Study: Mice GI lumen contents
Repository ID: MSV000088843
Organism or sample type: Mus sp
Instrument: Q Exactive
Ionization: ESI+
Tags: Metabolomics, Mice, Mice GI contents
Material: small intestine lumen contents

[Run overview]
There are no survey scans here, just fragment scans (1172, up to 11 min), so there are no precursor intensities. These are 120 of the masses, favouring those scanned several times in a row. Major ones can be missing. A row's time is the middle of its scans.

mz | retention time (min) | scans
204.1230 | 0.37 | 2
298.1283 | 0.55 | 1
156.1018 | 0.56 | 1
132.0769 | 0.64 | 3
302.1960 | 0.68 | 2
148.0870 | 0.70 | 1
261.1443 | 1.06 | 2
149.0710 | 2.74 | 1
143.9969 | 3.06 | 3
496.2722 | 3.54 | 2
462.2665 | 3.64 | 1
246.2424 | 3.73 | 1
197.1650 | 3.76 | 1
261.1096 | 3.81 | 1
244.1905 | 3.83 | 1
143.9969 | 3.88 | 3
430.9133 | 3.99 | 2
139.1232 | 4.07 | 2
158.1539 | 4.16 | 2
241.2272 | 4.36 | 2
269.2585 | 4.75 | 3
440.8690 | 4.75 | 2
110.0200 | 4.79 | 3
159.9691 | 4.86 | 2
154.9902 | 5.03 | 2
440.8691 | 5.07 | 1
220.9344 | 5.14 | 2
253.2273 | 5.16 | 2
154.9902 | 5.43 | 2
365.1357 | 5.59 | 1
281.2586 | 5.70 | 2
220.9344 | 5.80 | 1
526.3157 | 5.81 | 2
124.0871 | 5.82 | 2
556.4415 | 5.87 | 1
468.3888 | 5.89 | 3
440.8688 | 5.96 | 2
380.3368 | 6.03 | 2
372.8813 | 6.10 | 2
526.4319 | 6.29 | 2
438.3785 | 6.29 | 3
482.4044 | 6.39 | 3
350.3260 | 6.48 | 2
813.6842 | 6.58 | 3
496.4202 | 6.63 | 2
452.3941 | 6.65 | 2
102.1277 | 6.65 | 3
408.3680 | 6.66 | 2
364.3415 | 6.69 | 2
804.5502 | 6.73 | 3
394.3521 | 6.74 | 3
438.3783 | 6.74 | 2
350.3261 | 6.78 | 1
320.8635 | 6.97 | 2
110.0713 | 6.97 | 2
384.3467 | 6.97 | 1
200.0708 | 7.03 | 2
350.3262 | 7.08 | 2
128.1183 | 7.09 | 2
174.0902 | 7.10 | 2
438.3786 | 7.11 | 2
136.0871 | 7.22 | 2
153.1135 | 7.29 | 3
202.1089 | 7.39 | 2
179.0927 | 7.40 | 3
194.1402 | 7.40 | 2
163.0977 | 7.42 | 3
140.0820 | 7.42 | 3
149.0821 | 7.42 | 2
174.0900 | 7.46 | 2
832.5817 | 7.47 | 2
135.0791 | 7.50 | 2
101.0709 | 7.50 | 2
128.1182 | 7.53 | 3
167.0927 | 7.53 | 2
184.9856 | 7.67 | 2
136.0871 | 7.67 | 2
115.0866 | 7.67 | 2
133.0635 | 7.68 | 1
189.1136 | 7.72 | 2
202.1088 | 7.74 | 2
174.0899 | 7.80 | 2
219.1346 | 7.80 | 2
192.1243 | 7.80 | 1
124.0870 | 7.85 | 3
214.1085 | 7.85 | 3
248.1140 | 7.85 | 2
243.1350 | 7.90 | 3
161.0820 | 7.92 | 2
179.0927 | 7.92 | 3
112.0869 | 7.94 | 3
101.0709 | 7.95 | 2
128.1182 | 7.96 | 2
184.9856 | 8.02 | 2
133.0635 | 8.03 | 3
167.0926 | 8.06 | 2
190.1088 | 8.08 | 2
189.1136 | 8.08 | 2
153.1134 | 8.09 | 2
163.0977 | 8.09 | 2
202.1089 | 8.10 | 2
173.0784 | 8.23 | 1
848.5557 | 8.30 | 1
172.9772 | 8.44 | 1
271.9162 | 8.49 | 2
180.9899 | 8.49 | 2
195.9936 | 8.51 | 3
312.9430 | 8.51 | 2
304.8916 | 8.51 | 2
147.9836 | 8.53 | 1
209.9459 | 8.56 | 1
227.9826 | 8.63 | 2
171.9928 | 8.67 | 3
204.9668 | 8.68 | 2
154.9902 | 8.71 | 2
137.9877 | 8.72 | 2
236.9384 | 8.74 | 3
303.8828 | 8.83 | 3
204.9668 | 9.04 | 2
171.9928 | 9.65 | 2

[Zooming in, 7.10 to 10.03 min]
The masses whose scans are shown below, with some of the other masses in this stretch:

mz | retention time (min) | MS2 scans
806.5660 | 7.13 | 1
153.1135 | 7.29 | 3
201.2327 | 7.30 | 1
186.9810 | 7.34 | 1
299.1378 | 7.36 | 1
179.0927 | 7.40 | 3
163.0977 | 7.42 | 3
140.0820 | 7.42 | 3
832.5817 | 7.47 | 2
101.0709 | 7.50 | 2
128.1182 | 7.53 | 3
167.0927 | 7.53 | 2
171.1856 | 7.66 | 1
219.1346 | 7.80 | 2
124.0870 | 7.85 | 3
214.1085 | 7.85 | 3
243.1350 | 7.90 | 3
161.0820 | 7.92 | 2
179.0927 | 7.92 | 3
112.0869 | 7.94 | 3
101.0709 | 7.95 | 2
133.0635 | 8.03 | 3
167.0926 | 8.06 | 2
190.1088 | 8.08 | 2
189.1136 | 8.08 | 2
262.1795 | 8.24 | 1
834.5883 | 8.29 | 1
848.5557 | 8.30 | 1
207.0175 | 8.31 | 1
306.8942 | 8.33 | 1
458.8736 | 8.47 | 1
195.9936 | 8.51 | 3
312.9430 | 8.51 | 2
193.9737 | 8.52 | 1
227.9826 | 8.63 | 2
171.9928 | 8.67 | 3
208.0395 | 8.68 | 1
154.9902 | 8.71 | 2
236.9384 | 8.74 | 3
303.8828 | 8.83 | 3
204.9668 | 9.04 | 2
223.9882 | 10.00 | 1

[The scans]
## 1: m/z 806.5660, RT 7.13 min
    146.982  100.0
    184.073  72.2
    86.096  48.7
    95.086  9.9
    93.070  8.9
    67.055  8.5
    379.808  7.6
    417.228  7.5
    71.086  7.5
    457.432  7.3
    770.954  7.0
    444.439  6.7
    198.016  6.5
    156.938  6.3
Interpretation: Best ion formula, uncertain: C44H82NNaO8P+. (p = 0.60). Likely class: Glycerophospholipids.
Assigned peaks: m/z 67.055 C5H7+; m/z 71.086 C5H11+; m/z 86.096 C5H12N+; m/z 93.070 C7H9+; m/z 95.086 C7H11+; m/z 146.982 C2H5NaO4P+

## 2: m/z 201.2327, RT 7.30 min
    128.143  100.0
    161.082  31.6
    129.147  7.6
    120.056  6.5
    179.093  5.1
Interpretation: Ion C12H29N2+, likely [M+H]+ of C12H28N2; structure open. (p = 0.85). Likely class: Organonitrogen compounds. A better scan would help confirm this.
Assigned peaks: m/z 128.143 C8H18N+
Ranked candidates for C12H28N2 [M+H]+: 0.23 N,N,N',N'-tetraethylbutane-1,4-diamine, CCN(CC)CCCCN(CC)CC; 0.77 not listed

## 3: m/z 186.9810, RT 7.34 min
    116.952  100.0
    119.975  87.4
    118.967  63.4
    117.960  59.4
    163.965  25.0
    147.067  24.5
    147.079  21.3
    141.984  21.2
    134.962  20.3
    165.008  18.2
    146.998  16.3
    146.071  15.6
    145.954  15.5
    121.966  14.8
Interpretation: Likely inorganic or metal-containing ion. (p = 0.80)

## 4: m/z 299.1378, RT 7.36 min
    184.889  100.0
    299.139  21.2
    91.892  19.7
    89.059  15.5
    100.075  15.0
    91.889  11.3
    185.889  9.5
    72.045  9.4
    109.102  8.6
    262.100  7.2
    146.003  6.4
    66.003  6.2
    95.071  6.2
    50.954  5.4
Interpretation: Low-mass fragments fit 109.102 C8H13+, 100.075 C5H10NO+, 89.059 C4H9O2+, 72.045 C3H6NO+.

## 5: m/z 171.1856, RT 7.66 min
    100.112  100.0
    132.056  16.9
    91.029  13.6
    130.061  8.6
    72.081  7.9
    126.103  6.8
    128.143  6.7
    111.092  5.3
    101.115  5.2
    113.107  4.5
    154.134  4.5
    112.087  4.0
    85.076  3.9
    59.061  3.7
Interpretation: Ion C10H23N2+, likely [M+H]+ of C10H22N2; structure open. (p = 0.79).
Assigned peaks: m/z 72.081 C4H10N+; m/z 100.112 C6H14N+; m/z 113.107 C6H13N2+; m/z 128.143 C8H18N+

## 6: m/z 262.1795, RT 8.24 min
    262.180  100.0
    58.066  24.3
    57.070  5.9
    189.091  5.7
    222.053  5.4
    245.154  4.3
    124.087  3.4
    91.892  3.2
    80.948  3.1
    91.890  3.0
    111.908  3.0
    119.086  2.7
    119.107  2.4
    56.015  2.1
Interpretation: Ion formula C16H24NO2+; adduct and structure open. A better scan would help confirm this. (p = 0.93).
Assigned peaks: m/z 57.070 C4H9+; m/z 58.066 C3H8N+; m/z 119.086 C9H11+; m/z 119.107 C6H15O2+; m/z 189.091 C12H13O2+; m/z 245.154 C16H21O2+; m/z 262.180 precursor
Ranked candidates for C16H25NO3 [M+H-H2O]+: 0.23 Axomadol, COc1cccc(C2(O)CC(O)CCC2CN(C)C)c1; 0.77 not listed

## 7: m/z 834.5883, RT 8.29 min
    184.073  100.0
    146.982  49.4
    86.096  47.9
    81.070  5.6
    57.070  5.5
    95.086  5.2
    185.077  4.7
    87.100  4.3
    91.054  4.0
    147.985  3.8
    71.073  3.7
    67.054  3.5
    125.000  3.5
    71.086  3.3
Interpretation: Best ion formula, uncertain: C46H84NNaO8P+. The selected precursor is its M+2 isotope peak. (p = 0.61)

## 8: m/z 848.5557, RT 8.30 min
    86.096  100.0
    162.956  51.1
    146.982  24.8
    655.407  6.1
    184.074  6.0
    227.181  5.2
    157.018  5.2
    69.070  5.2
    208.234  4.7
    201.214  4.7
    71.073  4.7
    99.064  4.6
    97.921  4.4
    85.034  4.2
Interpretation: Tentatively the lipid PC 38:4 (C46H84NO8P, [M+K]+). Another ion of the same compound would help confirm this. (p = 0.59).
Assigned peaks: m/z 69.070 C5H9+; m/z 86.096 C5H12N+; m/z 162.956 C2H5KO4P+

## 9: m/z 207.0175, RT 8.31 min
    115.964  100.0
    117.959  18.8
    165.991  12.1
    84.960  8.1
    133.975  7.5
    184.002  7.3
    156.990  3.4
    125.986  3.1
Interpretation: Likely inorganic or metal-containing ion. (p = 0.80)

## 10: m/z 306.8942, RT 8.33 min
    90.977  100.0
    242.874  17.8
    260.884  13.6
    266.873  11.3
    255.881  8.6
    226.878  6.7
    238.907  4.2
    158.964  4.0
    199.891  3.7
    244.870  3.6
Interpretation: Likely inorganic or metal-containing ion. (p = 0.80)

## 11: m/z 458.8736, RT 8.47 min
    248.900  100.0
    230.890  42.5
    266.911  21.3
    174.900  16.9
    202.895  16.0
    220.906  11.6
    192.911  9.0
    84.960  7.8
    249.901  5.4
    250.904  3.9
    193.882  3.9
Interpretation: Likely inorganic or metal-containing ion. (p = 0.80)

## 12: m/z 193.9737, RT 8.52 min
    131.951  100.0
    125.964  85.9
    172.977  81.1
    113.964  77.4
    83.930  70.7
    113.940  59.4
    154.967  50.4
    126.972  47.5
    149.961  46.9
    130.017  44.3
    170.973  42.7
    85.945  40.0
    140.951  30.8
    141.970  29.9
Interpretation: Likely inorganic or metal-containing ion. (p = 0.80)

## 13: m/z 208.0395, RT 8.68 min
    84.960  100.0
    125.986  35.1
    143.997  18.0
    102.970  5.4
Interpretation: Likely inorganic or metal-containing ion. (p = 0.80)

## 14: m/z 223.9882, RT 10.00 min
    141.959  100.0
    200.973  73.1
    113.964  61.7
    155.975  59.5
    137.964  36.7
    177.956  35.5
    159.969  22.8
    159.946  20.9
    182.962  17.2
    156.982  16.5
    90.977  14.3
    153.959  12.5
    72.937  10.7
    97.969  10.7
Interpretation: Likely inorganic or metal-containing ion. (p = 0.80)

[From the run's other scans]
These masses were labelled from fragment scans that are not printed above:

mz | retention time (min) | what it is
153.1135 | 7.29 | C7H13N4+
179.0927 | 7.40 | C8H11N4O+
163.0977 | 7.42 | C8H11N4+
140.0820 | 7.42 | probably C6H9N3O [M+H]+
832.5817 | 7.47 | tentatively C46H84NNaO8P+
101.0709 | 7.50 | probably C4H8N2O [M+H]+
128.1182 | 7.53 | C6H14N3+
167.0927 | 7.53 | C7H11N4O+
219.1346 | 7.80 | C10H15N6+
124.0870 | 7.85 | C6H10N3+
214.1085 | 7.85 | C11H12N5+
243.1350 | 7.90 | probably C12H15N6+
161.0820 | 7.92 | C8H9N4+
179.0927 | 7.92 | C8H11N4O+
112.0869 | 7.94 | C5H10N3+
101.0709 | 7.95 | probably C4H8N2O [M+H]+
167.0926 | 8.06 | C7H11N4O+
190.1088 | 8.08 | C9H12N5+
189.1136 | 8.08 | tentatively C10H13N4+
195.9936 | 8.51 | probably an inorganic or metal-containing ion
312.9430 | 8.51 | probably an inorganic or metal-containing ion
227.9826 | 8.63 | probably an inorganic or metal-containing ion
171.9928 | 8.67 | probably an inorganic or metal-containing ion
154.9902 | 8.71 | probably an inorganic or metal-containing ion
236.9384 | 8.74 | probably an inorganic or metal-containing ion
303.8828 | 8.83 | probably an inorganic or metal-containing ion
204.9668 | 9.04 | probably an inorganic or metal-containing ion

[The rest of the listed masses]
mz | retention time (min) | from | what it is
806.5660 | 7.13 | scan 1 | tentatively C44H82NNaO8P+
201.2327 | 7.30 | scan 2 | probably C12H28N2 [M+H]+
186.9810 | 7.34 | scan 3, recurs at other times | probably an inorganic or metal-containing ion (perhaps background, or a peak's tail)
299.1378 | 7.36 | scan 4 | unknown
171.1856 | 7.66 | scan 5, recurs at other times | probably C10H22N2 [M+H]+ (perhaps background, or a peak's tail)
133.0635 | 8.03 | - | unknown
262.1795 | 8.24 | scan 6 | probably C16H24NO2+
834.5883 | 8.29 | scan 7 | perhaps an isotope peak of C46H84NNaO8P+
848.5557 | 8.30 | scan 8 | tentatively PC 38:4, C46H84NO8P [M+K]+
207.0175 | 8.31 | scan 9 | probably an inorganic or metal-containing ion
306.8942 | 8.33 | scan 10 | probably an inorganic or metal-containing ion
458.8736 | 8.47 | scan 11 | probably an inorganic or metal-containing ion
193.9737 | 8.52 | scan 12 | probably an inorganic or metal-containing ion
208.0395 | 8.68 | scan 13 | probably an inorganic or metal-containing ion
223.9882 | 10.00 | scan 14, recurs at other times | probably an inorganic or metal-containing ion (perhaps background, or a peak's tail)